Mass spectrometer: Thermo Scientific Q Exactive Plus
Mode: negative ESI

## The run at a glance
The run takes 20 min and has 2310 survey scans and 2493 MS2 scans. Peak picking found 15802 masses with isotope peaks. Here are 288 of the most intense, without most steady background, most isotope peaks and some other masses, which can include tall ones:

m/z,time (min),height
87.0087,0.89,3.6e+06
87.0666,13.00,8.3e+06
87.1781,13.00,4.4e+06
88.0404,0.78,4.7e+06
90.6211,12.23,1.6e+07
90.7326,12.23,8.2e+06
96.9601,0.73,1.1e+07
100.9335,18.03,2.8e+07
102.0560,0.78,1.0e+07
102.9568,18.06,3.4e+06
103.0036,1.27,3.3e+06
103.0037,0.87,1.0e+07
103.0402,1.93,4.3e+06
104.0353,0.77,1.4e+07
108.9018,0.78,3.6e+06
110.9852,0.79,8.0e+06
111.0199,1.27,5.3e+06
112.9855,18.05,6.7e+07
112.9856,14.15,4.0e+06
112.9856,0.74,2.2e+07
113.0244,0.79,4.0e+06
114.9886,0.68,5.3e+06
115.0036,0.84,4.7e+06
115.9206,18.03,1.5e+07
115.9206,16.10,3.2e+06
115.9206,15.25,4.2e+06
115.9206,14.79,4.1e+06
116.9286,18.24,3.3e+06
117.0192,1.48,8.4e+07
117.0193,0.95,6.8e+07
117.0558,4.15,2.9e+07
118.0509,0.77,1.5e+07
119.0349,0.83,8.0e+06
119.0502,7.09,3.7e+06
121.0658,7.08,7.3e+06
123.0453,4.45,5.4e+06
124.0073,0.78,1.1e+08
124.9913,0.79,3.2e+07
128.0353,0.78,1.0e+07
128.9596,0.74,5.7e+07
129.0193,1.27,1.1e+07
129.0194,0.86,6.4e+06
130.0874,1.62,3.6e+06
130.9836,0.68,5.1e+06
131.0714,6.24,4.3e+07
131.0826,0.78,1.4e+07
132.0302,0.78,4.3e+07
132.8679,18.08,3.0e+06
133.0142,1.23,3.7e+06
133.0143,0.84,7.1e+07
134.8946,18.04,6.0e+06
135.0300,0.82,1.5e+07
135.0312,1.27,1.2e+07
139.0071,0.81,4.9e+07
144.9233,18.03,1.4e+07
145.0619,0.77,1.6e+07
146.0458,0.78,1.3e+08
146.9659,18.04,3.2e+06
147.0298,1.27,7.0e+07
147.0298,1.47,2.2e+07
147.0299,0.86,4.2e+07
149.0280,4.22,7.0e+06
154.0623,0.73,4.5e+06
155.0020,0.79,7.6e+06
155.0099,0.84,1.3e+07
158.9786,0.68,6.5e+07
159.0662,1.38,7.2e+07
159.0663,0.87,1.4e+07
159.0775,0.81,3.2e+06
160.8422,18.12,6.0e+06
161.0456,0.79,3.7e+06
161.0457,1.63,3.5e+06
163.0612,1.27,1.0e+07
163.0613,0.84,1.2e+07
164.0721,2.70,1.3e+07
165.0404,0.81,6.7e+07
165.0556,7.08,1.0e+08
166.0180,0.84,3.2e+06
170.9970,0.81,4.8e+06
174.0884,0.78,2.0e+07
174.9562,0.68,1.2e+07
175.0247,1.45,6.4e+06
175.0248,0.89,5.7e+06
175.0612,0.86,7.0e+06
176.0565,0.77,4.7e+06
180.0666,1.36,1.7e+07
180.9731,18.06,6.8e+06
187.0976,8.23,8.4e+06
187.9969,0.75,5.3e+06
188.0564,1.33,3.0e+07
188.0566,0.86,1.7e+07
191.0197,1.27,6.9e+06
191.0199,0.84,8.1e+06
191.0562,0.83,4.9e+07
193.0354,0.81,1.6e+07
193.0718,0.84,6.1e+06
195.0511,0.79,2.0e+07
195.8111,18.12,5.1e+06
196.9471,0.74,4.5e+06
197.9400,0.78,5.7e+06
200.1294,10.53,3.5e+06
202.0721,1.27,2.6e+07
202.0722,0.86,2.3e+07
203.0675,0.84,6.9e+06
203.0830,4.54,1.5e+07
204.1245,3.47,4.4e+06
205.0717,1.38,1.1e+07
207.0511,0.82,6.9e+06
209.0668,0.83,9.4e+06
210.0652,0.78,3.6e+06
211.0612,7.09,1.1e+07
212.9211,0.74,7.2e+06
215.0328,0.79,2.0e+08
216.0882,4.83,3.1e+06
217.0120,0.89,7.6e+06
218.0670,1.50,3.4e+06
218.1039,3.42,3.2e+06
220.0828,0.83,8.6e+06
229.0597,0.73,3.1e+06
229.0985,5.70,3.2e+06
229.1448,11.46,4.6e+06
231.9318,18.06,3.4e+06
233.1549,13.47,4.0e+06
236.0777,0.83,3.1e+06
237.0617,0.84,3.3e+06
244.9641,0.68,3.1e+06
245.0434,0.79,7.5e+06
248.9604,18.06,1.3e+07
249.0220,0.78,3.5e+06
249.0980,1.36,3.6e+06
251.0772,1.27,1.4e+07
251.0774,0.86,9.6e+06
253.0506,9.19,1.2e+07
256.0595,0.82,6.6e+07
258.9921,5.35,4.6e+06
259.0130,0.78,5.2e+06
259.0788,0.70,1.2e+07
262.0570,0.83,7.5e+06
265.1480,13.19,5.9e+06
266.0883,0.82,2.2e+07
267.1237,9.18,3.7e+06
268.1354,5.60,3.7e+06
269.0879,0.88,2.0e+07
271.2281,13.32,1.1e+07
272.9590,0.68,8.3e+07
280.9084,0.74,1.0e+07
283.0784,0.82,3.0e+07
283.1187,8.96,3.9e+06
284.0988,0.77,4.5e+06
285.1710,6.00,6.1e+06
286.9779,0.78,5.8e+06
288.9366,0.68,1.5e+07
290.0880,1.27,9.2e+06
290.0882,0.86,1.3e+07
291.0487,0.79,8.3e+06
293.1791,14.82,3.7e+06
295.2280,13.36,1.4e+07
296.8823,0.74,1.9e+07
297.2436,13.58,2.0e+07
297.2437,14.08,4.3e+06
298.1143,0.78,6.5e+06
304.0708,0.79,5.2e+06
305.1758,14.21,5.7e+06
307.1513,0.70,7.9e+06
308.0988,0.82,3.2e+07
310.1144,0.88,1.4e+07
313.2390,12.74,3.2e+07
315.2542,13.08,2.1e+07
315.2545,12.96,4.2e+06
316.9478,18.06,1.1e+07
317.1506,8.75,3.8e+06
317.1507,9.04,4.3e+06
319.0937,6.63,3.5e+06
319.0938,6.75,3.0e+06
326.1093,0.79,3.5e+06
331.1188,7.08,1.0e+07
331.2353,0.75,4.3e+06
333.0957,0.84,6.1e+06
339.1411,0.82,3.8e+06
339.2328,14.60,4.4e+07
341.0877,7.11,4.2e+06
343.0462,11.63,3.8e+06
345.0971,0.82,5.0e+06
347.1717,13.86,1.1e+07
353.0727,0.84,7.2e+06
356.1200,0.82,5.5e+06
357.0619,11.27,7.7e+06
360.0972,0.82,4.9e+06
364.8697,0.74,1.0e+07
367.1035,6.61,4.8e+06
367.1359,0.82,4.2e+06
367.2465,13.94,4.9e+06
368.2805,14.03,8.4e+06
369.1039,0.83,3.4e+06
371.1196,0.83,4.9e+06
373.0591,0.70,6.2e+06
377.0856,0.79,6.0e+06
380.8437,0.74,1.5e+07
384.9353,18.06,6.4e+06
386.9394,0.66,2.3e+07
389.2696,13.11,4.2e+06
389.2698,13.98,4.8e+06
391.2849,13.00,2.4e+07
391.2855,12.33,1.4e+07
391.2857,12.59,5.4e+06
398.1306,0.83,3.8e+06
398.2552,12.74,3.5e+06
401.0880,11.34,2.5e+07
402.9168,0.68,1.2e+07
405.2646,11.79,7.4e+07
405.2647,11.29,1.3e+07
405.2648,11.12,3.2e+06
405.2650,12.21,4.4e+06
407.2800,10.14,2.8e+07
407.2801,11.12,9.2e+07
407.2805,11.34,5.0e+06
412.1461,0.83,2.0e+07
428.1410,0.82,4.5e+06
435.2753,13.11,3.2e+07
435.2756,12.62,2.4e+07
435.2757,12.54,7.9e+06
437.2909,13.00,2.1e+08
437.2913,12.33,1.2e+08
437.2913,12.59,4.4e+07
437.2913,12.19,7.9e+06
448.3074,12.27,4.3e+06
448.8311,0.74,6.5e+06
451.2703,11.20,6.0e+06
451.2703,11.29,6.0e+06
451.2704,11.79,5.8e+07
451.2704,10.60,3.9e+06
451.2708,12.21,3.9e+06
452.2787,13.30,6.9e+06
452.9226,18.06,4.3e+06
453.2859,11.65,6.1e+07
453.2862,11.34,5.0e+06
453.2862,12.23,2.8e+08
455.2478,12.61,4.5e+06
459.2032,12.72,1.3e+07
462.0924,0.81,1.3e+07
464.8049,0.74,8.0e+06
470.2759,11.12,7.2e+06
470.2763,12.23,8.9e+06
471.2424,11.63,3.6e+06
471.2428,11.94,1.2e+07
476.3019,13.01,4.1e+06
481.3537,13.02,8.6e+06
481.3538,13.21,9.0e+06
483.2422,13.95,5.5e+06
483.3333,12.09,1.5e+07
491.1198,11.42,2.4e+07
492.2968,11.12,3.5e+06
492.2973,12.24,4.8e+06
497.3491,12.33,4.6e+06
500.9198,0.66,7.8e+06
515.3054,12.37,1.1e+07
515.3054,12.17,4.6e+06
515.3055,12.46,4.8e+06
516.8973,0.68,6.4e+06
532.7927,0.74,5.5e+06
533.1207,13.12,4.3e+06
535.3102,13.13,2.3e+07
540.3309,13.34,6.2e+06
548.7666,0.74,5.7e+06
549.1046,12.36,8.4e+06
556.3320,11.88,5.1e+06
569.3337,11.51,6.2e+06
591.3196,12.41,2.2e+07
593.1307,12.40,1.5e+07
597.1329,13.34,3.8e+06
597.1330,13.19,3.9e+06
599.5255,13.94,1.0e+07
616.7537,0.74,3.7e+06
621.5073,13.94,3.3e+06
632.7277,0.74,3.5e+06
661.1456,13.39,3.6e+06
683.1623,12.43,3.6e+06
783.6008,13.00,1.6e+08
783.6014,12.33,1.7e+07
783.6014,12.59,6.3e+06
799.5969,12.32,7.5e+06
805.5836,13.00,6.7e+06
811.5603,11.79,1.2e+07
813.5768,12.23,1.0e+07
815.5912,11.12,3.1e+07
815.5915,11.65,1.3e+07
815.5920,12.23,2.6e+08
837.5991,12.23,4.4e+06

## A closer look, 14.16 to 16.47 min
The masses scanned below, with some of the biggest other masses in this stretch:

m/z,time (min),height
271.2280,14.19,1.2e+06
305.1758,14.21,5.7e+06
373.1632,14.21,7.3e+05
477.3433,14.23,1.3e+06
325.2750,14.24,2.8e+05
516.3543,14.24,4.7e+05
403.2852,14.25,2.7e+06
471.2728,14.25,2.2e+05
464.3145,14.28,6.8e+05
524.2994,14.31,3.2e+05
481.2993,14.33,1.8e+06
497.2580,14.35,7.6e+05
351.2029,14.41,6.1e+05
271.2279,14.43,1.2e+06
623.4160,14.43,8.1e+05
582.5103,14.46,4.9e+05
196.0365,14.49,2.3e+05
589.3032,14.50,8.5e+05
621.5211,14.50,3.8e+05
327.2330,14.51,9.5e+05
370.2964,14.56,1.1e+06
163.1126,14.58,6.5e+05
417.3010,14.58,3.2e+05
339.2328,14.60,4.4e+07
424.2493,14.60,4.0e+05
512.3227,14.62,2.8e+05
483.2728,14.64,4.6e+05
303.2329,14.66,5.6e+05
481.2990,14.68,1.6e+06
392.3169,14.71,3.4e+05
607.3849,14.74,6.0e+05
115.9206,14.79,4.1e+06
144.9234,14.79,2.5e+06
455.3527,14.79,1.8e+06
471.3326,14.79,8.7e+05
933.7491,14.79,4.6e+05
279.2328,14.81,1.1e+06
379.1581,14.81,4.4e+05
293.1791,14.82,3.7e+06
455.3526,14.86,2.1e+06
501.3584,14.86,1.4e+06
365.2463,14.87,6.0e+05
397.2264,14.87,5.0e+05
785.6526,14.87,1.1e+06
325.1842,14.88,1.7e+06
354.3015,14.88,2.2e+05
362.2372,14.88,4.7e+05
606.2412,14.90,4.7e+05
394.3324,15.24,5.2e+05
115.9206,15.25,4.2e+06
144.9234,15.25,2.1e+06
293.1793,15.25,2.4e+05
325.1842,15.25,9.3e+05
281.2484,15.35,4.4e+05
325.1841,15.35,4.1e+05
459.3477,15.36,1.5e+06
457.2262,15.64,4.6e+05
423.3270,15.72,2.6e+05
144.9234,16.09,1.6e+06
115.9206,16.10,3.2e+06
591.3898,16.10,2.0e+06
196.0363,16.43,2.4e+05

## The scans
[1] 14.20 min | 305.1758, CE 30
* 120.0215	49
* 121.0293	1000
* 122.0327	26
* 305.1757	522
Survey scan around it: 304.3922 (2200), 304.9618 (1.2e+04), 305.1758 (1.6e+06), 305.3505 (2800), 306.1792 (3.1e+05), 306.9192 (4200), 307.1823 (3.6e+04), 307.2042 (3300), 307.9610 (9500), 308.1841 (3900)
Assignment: Ion C18H25O4-, likely [M-H]- of C18H26O4; structure open.
Candidates for C18H26O4 [M-H]-, with the chance of each:
- 4-(8-methylnonoxycarbonyl)benzoic acid, CC(C)CCCCCCCOC(=O)c1ccc(C(=O)O)cc1 (10%)
- 4-(2-propylheptoxycarbonyl)benzoic acid, CCCCCC(CCC)COC(=O)c1ccc(C(=O)O)cc1 (5%)
- other (85%)
Peak formulas, by exact mass:
- 121.0293 C7H5O2-
- 305.1757 C18H25O4- precursor

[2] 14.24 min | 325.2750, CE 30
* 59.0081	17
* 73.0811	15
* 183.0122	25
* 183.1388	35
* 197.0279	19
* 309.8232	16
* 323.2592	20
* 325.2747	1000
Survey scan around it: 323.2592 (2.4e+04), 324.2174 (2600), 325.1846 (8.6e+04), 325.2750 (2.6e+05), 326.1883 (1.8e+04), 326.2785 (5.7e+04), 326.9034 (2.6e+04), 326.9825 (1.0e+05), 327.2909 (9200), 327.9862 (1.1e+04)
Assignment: The ion is C20H37O3-.

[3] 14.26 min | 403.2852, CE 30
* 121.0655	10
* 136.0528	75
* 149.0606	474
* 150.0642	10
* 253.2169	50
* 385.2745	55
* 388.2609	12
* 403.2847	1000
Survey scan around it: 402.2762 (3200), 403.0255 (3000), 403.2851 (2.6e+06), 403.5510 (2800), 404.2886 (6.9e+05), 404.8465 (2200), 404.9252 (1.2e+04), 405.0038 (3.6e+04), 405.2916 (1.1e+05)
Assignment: Tentatively 11'-Carboxy-gamma-chromanol, Cc1c(O)cc2c(c1C)OC(C)(CCCC(C)CCCC(C)CCC(=O)O)CC2 or a related isomer (C25H40O4, [M-H]-).
Peak formulas, by exact mass:
- 136.0528 C8H8O2-•
- 149.0606 C9H9O2-
- 253.2169 C16H29O2-
- 385.2745 C25H37O3-
- 403.2847 C25H39O4- precursor

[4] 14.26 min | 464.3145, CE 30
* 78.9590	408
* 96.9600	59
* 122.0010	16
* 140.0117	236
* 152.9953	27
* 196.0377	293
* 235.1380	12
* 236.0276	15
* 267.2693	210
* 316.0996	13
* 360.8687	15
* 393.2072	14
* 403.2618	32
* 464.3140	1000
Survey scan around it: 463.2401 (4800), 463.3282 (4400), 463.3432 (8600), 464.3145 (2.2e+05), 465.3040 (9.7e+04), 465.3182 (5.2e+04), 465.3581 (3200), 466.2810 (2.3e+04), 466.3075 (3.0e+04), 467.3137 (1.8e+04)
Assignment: The ion is C23H47NO6P-.
Peak formulas, by exact mass:
- 78.9590 O3P-
- 140.0117 C2H7NO4P-
- 152.9953 C3H6O5P-
- 196.0377 C5H11NO5P-
- 267.2693 C18H35O-
- 403.2618 C21H40O5P-
- 464.3140 C23H47NO6P- precursor

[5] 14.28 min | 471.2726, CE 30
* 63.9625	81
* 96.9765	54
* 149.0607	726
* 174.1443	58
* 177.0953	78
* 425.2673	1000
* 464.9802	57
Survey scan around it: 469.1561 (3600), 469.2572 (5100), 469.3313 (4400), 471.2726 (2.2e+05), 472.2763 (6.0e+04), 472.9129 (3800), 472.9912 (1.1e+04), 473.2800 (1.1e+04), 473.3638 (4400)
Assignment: Elutes with scan 3, and together they fit one molecule, C25H40O4, as [M-H]- there and [M-H+HCOONa]- here. That would make the ion C26H40NaO6-.
Peak formulas, by exact mass:
- 149.0607 C9H9O2-
- 425.2673 C25H38NaO4-

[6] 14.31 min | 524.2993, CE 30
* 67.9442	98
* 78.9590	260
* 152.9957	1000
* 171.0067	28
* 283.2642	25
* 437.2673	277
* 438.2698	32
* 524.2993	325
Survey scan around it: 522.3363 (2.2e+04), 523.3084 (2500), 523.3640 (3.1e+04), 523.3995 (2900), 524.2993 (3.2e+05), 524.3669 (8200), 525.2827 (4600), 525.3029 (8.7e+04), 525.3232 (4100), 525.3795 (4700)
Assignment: C24H48NO9P, seen as [M-H]-: LPS 18:0. Branching and the place of the chain on the backbone are not determined.
Peak formulas, by exact mass:
- 78.9590 O3P-
- 152.9957 C3H6O5P-
- 171.0067 C3H8O6P-
- 283.2642 C18H35O2-
- 437.2673 C21H42O7P-
- 524.2993 C24H47NO9P- precursor

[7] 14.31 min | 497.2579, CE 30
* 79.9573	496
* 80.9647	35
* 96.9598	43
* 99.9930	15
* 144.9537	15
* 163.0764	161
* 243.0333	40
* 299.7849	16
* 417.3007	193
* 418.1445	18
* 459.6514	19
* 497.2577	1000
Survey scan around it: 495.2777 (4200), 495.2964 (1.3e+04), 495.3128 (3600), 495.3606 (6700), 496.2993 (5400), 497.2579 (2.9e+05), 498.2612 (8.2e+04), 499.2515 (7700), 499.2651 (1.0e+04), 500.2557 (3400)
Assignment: Ion C26H41O7S-, likely [M-H]- of C26H42O7S; structure open.
Candidates for C26H42O7S [M-H]-, with the chance of each:
- Cc1c(C)c2c(c(C)c1OS(=O)(=O)O)CCC(C)(CCCC(C)CCCC(C)CCC(=O)O)O2 (in silico) (21%)
- other (79%)
Peak formulas, by exact mass:
- 80.9647 HO3S-
- 96.9598 HO4S-
- 163.0764 C10H11O2-
- 243.0333 C10H11O5S-
- 417.3007 C26H41O4-
- 497.2577 C26H41O7S- precursor

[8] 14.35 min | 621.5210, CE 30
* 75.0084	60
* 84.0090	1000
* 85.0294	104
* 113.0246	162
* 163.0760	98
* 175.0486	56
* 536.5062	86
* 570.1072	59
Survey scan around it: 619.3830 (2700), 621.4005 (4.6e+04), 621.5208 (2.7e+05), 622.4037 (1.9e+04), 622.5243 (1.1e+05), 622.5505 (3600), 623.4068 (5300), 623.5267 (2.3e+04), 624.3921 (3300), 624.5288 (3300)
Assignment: Formula only (level 4): ion C37H69N2O5-; adduct uncertain.
Peak formulas, by exact mass:
- 75.0084 C2H3O3-
- 84.0090 C3H2NO2-
- 85.0294 C4H5O2-
- 113.0246 C5H5O3-
- 163.0760 C10H11O2-
- 536.5062 C34H66NO3-

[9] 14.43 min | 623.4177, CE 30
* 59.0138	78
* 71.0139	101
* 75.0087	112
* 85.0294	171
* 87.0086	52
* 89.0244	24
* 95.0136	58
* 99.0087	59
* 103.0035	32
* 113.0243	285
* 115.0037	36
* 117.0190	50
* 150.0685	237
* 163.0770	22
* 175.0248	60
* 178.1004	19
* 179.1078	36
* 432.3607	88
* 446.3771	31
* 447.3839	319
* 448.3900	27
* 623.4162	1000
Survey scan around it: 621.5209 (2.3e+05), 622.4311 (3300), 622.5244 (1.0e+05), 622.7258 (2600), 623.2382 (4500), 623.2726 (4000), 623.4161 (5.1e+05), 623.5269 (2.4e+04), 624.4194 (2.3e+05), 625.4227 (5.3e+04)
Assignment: Ion C35H59O9-, likely [M-H]- of C35H60O9; structure open.
Peak formulas, by exact mass:
- 59.0138 C2H3O2-
- 71.0139 C3H3O2-
- 75.0087 C2H3O3-
- 85.0294 C4H5O2-
- 87.0086 C3H3O3-
- 89.0244 C3H5O3-
- 95.0136 C5H3O2-
- 99.0087 C4H3O3-
- 103.0035 C3H3O4-
- 113.0243 C5H5O3-
- 115.0037 C4H3O4-
- 117.0190 C4H5O4-
- 150.0685 C9H10O2-•
- 163.0770 C10H11O2-
- 175.0248 C6H7O6-
- 179.1078 C11H15O2-
- 432.3607 C28H48O3-•
- 447.3839 C29H51O3-
- 623.4162 C35H59O9- precursor

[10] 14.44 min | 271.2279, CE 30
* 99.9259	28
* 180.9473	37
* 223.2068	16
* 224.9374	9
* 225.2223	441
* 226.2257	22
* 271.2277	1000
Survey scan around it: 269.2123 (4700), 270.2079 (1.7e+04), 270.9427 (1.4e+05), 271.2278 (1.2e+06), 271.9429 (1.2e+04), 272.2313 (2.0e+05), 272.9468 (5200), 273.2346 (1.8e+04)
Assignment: The ion is C16H31O3-.
Peak formulas, by exact mass:
- 225.2223 C15H29O-
- 271.2277 C16H31O3- precursor

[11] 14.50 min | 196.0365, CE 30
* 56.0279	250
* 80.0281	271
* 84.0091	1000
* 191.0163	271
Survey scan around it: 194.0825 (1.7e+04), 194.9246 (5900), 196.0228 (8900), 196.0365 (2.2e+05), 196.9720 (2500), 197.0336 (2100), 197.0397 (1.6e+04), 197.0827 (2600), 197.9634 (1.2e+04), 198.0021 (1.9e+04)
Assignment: Ion C7H6N3O4-, likely [M-H]- of C7H7N3O4; structure open.
Candidates for C7H7N3O4 [M-H]-, with the chance of each:
- nihydrazone, CC(=O)NN=Cc1ccc([N+](=O)[O-])o1 (34%)
- O=C(O)c1cc2c([nH]1)=C(O)NN(O)C=2 (5%)
- 4-amino-2,6-dinitrotoluene, Cc1c([N+](=O)[O-])cc(N)cc1[N+](=O)[O-] (4%)
- other (57%)
Peak formulas, by exact mass:
- 84.0091 C3H2NO2-

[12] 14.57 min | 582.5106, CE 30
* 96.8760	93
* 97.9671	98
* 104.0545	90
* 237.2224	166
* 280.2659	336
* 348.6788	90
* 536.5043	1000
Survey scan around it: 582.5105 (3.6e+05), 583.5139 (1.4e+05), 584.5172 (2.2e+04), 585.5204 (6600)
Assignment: The ion is C35H68NO5-.
Peak formulas, by exact mass:
- 237.2224 C16H29O-
- 536.5043 C34H66NO3-

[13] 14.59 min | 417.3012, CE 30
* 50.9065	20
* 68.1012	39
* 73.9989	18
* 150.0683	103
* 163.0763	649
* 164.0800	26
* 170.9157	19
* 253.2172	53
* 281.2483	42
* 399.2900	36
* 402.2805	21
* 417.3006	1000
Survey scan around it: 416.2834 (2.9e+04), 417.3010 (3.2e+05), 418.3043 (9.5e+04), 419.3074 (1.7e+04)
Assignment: Tentatively 11'-Carboxy-alpha-chromanol, Cc1c(C)c2c(c(C)c1O)CCC(C)(CCCC(C)CCCC(C)CCC(=O)O)O2 or a related isomer (C26H42O4, [M-H]-).
Peak formulas, by exact mass:
- 150.0683 C9H10O2-•
- 163.0763 C10H11O2-
- 253.2172 C16H29O2-
- 281.2483 C18H33O2-
- 399.2900 C26H39O3-
- 417.3006 C26H41O4- precursor

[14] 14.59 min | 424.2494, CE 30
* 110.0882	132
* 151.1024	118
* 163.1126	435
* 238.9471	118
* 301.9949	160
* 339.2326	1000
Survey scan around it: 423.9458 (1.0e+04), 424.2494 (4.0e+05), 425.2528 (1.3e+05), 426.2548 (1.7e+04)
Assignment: Tentative composition C26H34NO4-.
Peak formulas, by exact mass:
- 163.1126 C11H15O-
- 339.2326 C23H31O2-

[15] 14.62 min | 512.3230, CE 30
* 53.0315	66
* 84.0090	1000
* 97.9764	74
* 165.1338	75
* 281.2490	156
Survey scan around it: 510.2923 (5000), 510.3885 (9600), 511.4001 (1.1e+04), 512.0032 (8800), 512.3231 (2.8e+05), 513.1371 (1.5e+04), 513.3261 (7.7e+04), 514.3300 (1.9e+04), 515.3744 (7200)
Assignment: Tentative formulas, best first: C27H46NO8- 0.81. Top candidate: [M-H]- of C27H47NO8. Assuming C27H46NO8-: fragments: 281.2490 C18H33O2-, 84.0090 C3H2NO2-.

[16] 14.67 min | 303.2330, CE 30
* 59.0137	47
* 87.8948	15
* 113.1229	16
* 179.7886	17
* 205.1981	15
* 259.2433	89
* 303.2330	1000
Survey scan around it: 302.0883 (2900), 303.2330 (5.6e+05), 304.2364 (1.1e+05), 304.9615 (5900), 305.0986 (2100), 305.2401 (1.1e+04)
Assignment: Ion C20H31O2-, likely [M-H]- of C20H32O2; structure open.
Peak formulas, by exact mass:
- 59.0137 C2H3O2-
- 259.2433 C19H31-
- 303.2330 C20H31O2- precursor

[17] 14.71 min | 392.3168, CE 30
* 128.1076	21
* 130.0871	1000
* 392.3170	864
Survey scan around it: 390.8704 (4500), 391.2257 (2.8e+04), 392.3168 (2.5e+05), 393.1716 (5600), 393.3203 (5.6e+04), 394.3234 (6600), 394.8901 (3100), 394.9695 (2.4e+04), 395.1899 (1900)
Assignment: Probably FA 18:2 amide of leucine, C24H43NO3, as [M-H]-.
Peak formulas, by exact mass:
- 130.0871 C6H12NO2-
- 392.3170 C24H42NO3- precursor

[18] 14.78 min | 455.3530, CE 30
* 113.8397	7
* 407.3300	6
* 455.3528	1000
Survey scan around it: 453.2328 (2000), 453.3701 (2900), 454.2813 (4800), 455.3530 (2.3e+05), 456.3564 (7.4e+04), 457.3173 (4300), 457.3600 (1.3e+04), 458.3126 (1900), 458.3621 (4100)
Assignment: Tentative composition C30H47O3-. This scan alone may not settle the call.

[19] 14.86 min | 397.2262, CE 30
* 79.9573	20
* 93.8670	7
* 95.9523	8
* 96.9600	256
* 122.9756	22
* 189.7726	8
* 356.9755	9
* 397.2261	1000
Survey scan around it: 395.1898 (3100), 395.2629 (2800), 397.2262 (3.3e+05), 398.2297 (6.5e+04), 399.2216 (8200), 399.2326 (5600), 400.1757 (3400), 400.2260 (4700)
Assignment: Tentatively 2-[2-(2-dodecoxyethoxy)ethoxy]ethyl hydrogen sulfate, CCCCCCCCCCCCOCCOCCOCCOS(=O)(=O)O or a related isomer (C18H38O7S, [M-H]-).
Peak formulas, by exact mass:
- 96.9600 HO4S-
- 122.9756 C2H3O4S-
- 397.2261 C18H37O7S- precursor

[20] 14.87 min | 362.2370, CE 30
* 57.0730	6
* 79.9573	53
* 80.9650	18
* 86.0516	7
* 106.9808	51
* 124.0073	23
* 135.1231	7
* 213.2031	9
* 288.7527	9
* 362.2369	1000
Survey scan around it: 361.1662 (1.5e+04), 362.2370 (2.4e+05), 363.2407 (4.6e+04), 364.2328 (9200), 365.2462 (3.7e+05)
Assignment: Likely Tau-C16:0, CCCCCCCCCCCCCCCC(=O)NCCS(=O)(=O)O or a close isomer (C18H37NO4S, [M-H]-).
Peak formulas, by exact mass:
- 80.9650 HO3S-
- 106.9808 C2H3O3S-
- 124.0073 C2H6NO3S-
- 362.2369 C18H36NO4S- precursor

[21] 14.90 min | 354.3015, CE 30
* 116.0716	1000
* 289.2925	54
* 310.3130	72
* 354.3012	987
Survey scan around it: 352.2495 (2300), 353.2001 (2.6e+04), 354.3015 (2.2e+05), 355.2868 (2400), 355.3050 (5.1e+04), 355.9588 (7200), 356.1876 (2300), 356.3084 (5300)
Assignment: Ion C21H40NO3-, likely [M-H]- of C21H41NO3; structure open. Class: Carboxylic acids and derivatives.
Candidates for C21H41NO3 [M-H]-, with the chance of each:
- N-Palmitoyl valine, CCCCCCCCCCCCCCCC(=O)NC(C(=O)O)C(C)C (43%)
- 2-(hexadecanoylamino)pentanoic acid, CCCCCCCCCCCCCCCC(=O)NC(CCC)C(=O)O (9%)
- other (48%)
Peak formulas, by exact mass:
- 116.0716 C5H10NO2-
- 354.3012 C21H40NO3- precursor

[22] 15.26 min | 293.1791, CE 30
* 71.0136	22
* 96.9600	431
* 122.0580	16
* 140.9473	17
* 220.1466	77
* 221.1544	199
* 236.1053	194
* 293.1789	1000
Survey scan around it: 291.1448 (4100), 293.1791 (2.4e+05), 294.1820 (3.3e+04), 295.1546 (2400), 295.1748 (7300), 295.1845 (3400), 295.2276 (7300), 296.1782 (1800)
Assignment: Ion C14H29O4S-, likely [M-H]- of C14H30O4S; structure open.
Peak formulas, by exact mass:
- 71.0136 C3H3O2-
- 96.9600 HO4S-
- 221.1544 C14H21O2-
- 293.1789 C14H29O4S- precursor

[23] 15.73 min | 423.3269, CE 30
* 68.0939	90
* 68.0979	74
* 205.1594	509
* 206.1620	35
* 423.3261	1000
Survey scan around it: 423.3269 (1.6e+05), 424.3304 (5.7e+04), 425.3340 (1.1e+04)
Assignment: Ion C29H43O2-, likely [M-H]- of C29H44O2; structure open.
Candidates for C29H44O2 [M-H]-, with the chance of each:
- CC(C)(C)c1cc(Cc2cc(C(C)(C)C)cc(C(C)(C)C)c2O)c(O)c(C(C)(C)C)c1 (19%)
- Antioxidant 702, CC(C)(C)c1cc(Cc2cc(C(C)(C)C)c(O)c(C(C)(C)C)c2)cc(C(C)(C)C)c1O (10%)
- CC(C)(C)c1cc(O)c(Cc2c(O)cc(C(C)(C)C)cc2C(C)(C)C)c(C(C)(C)C)c1 (5%)
- CC(C)(C)CC(C)(C)c1ccc(O)c(Cc2cc(C(C)(C)CC(C)(C)C)ccc2O)c1 (4%)
- other (62%)
Peak formulas, by exact mass:
- 205.1594 C14H21O-
- 423.3261 C29H43O2- precursor

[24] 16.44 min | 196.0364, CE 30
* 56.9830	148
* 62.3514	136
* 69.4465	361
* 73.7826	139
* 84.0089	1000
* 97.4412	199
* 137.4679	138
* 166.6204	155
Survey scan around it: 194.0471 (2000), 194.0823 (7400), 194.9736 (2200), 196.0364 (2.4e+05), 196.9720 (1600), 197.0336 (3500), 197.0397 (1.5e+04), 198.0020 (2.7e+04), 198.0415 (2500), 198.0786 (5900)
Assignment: The ion is C7H6N3O4-. This scan alone may not settle the call. Much of the strong signal is not assigned to this ion.

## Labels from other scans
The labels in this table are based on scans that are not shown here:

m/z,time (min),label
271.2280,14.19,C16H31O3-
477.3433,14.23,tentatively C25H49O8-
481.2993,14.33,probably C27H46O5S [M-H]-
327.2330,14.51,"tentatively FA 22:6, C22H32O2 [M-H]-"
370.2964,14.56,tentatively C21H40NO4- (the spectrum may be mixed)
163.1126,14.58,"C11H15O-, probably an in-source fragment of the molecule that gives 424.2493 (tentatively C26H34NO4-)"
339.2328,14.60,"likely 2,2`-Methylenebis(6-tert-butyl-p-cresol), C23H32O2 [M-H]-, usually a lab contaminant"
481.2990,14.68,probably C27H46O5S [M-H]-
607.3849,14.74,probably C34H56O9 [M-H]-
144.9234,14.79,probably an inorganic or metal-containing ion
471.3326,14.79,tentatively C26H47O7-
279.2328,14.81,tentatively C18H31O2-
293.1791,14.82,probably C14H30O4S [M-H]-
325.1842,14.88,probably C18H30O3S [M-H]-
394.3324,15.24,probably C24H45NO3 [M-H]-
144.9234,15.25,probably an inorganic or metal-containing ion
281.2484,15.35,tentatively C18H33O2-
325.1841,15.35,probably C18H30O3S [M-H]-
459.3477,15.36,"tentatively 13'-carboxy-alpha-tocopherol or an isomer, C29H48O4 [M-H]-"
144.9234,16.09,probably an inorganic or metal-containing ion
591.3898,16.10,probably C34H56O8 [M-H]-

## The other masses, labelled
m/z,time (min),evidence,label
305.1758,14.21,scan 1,probably C18H26O4 [M-H]-
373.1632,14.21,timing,probably [M-H+HCOONa]- of the molecule that gives 305.1758 (C18H26O4)
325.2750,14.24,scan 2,probably C20H37O3-
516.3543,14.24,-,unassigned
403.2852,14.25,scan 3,"tentatively 11'-Carboxy-gamma-chromanol or an isomer, C25H40O4 [M-H]-"
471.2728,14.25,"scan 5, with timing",probably [M-H+HCOONa]- of the molecule that gives 403.2852 (tentatively 11'-Carboxy-gamma-chromanol or an isomer)
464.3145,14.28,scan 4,C23H47NO6P-
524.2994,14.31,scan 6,"putatively LPS 18:0, C24H48NO9P [M-H]-"
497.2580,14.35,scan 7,probably C26H42O7S [M-H]-
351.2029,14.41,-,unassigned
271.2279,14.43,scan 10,C16H31O3-
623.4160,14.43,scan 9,probably C35H60O9 [M-H]-
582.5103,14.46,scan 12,C35H68NO5-
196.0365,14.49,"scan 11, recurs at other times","probably C7H7N3O4 [M-H]- (perhaps background, or a peak's tail)"
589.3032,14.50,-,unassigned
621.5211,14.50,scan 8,C37H69N2O5-
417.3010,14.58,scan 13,"tentatively 11'-Carboxy-alpha-chromanol or an isomer, C26H42O4 [M-H]-"
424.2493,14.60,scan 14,tentatively C26H34NO4-
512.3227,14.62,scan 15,unassigned
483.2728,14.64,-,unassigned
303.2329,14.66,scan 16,probably C20H32O2 [M-H]-
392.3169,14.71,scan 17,"likely FA 18:2 amide of leucine, C24H43NO3 [M-H]-"
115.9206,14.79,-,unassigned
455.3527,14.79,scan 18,tentatively C30H47O3-
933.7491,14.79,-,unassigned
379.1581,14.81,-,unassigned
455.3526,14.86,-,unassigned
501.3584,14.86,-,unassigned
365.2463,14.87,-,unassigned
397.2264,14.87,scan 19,"tentatively 2-[2-(2-dodecoxyethoxy)ethoxy]ethyl hydrogen sulfate or an isomer, C18H38O7S [M-H]-, usually a lab contaminant"
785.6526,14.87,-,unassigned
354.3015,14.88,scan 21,probably C21H41NO3 [M-H]-
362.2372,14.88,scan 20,"likely Tau-C16:0 or an isomer, C18H37NO4S [M-H]-"
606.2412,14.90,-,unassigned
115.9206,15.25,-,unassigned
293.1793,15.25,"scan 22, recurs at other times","probably C14H30O4S [M-H]- (perhaps background, or a peak's tail)"
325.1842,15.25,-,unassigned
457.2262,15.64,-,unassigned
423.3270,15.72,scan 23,probably C29H44O2 [M-H]-
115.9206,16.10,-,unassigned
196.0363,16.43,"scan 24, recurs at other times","probably C7H6N3O4- (the spectrum may be mixed) (perhaps background, or a peak's tail)"

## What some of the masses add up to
- At 14.21 min, 2 masses probably come from one molecule, C18H26O4: 305.1758 [M-H]- and 373.1632 [M-H+HCOONa]-.
- At 14.25 min, 2 masses probably come from one molecule, tentatively 11'-Carboxy-gamma-chromanol or an isomer (C25H40O4): 403.2852 [M-H]- and 471.2728 [M-H+HCOONa]-.